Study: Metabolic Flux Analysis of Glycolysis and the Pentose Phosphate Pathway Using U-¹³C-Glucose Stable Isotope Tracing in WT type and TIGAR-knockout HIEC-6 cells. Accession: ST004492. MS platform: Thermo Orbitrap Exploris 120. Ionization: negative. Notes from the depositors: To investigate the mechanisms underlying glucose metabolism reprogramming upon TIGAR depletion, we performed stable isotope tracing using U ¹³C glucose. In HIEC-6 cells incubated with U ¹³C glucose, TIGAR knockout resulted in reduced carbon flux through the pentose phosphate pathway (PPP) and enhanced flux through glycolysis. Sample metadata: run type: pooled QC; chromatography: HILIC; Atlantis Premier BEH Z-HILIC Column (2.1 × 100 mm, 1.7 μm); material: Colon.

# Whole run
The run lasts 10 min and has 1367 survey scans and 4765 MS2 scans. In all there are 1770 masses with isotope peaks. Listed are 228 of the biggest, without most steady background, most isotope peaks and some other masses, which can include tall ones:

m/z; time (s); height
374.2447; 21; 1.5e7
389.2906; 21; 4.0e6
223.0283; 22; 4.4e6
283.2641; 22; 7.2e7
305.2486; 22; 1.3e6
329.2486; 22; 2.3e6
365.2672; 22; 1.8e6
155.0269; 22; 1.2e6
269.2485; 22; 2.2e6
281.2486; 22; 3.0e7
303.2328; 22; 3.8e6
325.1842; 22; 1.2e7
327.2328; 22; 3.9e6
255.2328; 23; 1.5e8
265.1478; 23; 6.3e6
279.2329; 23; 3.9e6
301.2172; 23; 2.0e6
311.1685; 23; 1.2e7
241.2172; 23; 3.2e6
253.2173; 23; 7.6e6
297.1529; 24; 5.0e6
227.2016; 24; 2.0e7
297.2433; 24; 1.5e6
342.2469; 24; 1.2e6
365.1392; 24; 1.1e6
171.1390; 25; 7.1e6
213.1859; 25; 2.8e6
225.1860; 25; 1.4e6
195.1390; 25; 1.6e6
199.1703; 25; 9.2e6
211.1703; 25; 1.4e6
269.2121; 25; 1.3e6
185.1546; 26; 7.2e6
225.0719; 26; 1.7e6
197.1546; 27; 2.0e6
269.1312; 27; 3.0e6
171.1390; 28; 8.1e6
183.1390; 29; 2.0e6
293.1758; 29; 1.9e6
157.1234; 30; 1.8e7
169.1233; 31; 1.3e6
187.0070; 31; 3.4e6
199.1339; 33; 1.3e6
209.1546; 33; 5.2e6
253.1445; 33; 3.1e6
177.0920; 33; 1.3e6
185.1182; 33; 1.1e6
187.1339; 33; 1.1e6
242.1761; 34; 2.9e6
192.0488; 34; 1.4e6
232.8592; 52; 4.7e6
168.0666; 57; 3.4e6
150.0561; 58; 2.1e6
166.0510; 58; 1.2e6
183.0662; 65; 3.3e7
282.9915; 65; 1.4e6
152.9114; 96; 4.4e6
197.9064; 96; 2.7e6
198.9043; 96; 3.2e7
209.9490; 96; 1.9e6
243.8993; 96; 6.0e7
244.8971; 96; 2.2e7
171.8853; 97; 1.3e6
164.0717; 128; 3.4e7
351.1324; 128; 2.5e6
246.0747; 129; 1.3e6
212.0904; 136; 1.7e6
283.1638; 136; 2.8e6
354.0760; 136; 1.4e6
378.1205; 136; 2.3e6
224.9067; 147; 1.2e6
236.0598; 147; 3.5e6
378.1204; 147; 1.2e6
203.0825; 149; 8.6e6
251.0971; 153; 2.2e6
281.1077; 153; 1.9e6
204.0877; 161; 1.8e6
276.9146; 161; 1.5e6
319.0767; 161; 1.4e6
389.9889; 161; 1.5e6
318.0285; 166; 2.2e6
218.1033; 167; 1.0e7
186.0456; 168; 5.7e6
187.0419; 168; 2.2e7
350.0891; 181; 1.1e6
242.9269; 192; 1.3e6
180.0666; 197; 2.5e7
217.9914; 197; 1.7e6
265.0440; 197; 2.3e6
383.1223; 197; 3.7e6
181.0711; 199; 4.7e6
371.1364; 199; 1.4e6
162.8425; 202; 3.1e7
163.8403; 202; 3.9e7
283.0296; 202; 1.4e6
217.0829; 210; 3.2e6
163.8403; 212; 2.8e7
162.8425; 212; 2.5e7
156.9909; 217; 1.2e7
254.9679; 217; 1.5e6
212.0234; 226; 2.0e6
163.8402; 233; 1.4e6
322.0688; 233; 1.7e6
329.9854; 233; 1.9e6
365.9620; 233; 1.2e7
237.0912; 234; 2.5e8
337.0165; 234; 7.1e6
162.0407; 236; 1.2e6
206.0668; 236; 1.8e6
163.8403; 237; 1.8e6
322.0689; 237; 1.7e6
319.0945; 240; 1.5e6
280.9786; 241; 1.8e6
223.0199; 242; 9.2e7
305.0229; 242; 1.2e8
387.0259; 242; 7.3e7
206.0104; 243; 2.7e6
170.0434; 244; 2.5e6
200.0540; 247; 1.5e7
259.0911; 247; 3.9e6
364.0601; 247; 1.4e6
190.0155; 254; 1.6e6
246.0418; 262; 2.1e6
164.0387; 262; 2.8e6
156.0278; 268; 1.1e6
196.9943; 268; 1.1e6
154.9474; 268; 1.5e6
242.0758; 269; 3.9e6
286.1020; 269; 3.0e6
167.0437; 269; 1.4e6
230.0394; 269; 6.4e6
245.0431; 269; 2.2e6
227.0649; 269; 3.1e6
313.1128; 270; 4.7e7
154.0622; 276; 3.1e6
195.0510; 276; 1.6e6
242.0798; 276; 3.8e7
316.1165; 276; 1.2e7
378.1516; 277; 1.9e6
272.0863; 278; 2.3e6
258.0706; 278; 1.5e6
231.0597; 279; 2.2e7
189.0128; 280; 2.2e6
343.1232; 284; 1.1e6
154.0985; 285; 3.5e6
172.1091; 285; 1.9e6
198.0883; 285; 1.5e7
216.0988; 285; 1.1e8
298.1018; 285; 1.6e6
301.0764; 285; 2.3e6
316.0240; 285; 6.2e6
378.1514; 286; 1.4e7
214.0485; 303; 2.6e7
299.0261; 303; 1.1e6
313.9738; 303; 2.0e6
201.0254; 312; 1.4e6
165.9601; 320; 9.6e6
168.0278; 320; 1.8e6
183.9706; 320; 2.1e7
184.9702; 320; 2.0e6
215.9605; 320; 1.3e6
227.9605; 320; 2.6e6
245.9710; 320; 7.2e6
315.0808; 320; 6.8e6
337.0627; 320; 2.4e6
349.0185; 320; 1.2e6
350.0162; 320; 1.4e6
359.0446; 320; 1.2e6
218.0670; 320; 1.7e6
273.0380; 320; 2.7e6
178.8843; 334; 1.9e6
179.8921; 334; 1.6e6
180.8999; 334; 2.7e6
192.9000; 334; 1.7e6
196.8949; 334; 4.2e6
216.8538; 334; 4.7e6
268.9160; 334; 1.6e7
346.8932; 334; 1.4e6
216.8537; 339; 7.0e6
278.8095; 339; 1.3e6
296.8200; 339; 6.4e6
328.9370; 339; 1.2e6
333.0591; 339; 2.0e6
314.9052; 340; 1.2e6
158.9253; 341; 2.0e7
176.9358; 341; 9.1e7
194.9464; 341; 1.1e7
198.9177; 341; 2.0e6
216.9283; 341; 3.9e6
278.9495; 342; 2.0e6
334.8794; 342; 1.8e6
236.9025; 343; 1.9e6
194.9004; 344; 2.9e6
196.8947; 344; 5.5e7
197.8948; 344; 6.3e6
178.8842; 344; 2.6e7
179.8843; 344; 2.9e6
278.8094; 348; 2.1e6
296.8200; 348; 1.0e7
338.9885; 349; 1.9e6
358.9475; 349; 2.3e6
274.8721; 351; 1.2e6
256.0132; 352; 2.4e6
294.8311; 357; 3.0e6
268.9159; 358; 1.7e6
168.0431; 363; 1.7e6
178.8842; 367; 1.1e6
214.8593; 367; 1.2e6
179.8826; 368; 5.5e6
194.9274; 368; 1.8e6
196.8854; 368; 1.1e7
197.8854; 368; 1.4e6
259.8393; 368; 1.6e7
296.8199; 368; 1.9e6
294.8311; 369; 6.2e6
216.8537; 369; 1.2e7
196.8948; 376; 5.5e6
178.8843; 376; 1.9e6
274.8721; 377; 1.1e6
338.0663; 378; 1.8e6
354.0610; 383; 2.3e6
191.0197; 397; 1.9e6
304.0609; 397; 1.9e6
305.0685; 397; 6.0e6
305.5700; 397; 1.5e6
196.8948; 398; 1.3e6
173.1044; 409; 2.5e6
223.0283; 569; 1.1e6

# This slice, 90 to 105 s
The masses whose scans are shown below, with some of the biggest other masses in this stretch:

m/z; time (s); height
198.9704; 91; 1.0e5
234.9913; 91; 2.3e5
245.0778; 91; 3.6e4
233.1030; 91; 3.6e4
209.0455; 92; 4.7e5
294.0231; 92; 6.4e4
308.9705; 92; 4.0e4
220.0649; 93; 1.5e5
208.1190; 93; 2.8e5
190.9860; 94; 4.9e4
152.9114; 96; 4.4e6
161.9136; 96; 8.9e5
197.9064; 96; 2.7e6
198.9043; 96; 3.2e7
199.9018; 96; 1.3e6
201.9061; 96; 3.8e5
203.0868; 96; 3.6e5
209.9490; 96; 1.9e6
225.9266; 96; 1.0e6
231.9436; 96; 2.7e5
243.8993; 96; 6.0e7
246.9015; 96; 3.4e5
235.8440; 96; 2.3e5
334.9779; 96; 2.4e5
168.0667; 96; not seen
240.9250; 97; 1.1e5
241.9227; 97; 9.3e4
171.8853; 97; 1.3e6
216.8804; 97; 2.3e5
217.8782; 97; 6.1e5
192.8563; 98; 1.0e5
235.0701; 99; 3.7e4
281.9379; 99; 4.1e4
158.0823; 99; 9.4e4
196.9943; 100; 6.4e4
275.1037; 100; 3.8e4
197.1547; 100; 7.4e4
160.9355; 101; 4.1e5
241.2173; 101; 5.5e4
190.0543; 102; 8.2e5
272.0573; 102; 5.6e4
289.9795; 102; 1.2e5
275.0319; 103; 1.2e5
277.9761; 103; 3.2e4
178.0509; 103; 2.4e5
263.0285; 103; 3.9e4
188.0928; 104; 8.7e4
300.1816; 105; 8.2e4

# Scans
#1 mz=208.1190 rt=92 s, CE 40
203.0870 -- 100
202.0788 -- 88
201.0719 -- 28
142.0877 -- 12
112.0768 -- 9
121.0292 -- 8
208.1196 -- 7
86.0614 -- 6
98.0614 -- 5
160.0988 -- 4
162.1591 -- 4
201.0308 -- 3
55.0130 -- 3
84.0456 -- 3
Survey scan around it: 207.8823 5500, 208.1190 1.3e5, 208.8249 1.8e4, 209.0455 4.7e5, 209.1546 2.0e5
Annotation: Tentative composition C8H18NO5-. Some main peaks are unassigned, so the spectrum may be mixed.

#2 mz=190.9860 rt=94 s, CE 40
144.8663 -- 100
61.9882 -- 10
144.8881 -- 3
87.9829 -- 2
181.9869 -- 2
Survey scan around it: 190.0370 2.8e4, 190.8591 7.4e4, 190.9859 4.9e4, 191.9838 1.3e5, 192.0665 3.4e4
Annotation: Reads as inorganic or metal-containing ion. (p = 0.80) The spectrum may be mixed.

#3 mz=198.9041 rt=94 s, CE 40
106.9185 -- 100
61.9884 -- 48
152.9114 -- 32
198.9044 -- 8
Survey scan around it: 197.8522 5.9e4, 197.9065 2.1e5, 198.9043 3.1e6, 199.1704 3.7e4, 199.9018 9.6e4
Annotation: Reads as inorganic or metal-containing ion. (p = 0.80)

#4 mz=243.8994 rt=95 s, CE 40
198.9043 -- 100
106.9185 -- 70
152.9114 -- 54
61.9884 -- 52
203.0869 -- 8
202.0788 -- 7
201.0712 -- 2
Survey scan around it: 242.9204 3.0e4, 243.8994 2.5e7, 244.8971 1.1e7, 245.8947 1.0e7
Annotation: Reads as inorganic or metal-containing ion. (p = 0.80)

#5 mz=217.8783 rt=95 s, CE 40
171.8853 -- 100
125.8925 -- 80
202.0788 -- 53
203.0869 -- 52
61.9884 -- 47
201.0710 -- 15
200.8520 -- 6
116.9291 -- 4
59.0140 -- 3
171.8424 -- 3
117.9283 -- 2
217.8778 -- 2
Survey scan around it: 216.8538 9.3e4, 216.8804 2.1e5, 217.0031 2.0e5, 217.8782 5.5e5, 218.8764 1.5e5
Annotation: Reads as inorganic or metal-containing ion. (p = 0.80)

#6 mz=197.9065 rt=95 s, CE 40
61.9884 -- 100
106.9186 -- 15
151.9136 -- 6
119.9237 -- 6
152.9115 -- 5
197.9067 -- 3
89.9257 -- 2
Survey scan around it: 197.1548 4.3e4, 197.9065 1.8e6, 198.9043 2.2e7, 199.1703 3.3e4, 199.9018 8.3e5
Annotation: Reads as inorganic or metal-containing ion. (p = 0.80)

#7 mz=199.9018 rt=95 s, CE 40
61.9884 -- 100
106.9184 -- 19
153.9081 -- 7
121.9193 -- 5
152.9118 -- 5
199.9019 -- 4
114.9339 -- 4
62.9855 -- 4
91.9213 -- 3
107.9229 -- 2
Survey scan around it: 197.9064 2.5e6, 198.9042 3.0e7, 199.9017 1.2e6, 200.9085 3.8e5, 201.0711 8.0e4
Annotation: Reads as inorganic or metal-containing ion. (p = 0.80)

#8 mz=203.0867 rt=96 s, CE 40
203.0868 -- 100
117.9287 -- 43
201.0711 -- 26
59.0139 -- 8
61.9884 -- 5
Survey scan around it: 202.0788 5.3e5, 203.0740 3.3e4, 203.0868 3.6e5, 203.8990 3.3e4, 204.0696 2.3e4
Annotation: Tentative composition C16H11-.

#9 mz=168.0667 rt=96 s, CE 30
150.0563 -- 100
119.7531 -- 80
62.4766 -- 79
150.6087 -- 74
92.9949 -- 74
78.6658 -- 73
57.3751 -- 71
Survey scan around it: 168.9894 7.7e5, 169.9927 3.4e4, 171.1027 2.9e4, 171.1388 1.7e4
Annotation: Ion formula C8H10NO3-; adduct and structure open. A better scan would help confirm this. Some main peaks are unassigned, so the spectrum may be mixed.

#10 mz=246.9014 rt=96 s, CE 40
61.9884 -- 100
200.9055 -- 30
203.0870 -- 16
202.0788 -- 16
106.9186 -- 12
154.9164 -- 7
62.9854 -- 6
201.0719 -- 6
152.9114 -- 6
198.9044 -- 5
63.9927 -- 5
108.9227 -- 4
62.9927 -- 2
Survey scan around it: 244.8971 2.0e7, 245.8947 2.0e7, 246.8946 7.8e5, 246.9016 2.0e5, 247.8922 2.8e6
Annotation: Reads as inorganic or metal-containing ion. (p = 0.80) The spectrum may be mixed.

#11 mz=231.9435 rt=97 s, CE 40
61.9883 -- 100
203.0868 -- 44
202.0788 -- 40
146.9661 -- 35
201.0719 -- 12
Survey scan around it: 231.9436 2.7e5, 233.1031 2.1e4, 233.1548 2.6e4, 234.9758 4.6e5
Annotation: Likely salt cluster ion: N3O9Na2-. (p = 0.97)

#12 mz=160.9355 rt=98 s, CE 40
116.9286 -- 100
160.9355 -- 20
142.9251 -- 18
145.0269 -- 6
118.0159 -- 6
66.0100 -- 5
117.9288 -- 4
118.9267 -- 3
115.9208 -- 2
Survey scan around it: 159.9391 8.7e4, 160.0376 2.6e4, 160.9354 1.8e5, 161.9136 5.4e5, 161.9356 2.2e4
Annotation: Reads as inorganic or metal-containing ion. (p = 0.80)

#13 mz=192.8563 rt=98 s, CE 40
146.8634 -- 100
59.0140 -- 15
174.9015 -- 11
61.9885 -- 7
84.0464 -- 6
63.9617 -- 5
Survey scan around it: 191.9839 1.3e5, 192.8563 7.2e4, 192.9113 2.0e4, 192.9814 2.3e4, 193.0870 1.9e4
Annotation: Reads as inorganic or metal-containing ion. (p = 0.80) The spectrum may be mixed.

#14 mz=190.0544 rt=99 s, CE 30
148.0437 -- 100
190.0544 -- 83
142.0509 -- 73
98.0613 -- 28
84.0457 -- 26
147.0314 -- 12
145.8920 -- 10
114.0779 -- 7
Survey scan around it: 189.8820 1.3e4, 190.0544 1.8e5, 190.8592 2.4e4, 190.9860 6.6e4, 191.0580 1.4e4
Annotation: Ion formula C7H12NO3S-; adduct and structure open. (p = 1.00).
Peak formulas, by exact mass:
- 84.0457 C4H6NO-
- 98.0613 C5H8NO-
- 142.0509 C6H8NO3-
- 148.0437 C5H10NO2S-
- 190.0544 C7H12NO3S- (precursor)

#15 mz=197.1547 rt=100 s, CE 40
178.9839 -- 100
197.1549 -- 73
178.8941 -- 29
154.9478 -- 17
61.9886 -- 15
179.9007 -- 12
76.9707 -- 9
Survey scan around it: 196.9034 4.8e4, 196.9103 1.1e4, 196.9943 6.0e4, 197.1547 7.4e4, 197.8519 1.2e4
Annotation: Tentative composition C12H21O2-. The spectrum may be mixed.

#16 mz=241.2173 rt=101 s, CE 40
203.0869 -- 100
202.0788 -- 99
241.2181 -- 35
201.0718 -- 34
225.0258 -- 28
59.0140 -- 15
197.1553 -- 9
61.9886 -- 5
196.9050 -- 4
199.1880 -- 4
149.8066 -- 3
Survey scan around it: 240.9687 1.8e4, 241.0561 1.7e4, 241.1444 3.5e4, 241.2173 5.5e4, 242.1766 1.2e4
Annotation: Ion formula C15H29O2-; adduct and structure open. Some main peaks are unassigned, so the spectrum may be mixed. The spectrum may be mixed.

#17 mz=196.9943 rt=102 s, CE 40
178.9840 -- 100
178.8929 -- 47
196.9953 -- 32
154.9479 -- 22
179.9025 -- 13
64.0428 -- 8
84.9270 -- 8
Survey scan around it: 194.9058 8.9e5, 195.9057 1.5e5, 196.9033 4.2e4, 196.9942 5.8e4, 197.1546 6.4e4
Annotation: Reads as inorganic or metal-containing ion. (p = 0.80) The spectrum may be mixed.

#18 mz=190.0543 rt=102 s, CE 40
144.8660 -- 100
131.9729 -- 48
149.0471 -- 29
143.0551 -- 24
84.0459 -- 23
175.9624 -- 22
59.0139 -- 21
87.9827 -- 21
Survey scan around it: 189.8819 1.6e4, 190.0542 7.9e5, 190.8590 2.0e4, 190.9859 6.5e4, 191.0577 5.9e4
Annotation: Ion formula C7H12NO3S-; adduct and structure open. A better scan would help confirm this. Some main peaks are unassigned, so the spectrum may be mixed.

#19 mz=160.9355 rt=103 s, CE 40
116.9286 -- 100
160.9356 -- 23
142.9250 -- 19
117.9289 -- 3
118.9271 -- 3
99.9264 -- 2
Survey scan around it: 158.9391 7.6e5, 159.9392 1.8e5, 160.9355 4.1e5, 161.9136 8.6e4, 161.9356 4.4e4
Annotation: Reads as inorganic or metal-containing ion. (p = 0.80)

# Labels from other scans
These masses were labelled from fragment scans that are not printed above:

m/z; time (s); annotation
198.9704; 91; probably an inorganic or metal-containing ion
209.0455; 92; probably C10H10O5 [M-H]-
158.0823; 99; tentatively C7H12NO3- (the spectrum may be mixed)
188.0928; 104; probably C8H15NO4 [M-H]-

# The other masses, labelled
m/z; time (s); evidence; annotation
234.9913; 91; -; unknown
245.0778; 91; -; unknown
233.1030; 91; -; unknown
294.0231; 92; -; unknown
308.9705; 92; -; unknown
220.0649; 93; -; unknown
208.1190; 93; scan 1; tentatively C8H18NO5- (the spectrum may be mixed)
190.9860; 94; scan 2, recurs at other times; probably an inorganic or metal-containing ion (perhaps background, or a peak's tail)
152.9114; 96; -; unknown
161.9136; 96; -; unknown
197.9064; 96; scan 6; probably an inorganic or metal-containing ion
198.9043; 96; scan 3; probably an inorganic or metal-containing ion
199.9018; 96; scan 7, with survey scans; probably an isotope peak of 197.9064
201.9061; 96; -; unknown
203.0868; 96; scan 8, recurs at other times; tentatively C16H11- (perhaps background, or a peak's tail)
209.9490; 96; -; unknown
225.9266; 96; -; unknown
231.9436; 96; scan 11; probably a salt cluster ion
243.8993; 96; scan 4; probably an inorganic or metal-containing ion
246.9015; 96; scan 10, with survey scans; probably an isotope peak of 244.8971
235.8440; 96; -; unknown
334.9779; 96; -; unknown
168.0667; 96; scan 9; probably C8H10NO3- (the spectrum may be mixed) (not in the survey scan, so doubtful)
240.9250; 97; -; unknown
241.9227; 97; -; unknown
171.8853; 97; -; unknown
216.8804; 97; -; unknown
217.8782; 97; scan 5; probably an inorganic or metal-containing ion
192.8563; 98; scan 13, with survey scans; probably an isotope peak of 190.8592
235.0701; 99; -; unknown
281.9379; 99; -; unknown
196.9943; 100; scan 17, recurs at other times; probably an inorganic or metal-containing ion (perhaps background, or a peak's tail)
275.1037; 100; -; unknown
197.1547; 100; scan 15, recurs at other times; tentatively C12H21O2- (the spectrum may be mixed) (perhaps background, or a peak's tail)
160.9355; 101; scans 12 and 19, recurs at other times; probably an inorganic or metal-containing ion (perhaps background, or a peak's tail)
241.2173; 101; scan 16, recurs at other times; probably C15H29O2- (the spectrum may be mixed) (perhaps background, or a peak's tail)
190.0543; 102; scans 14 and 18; C7H12NO3S-
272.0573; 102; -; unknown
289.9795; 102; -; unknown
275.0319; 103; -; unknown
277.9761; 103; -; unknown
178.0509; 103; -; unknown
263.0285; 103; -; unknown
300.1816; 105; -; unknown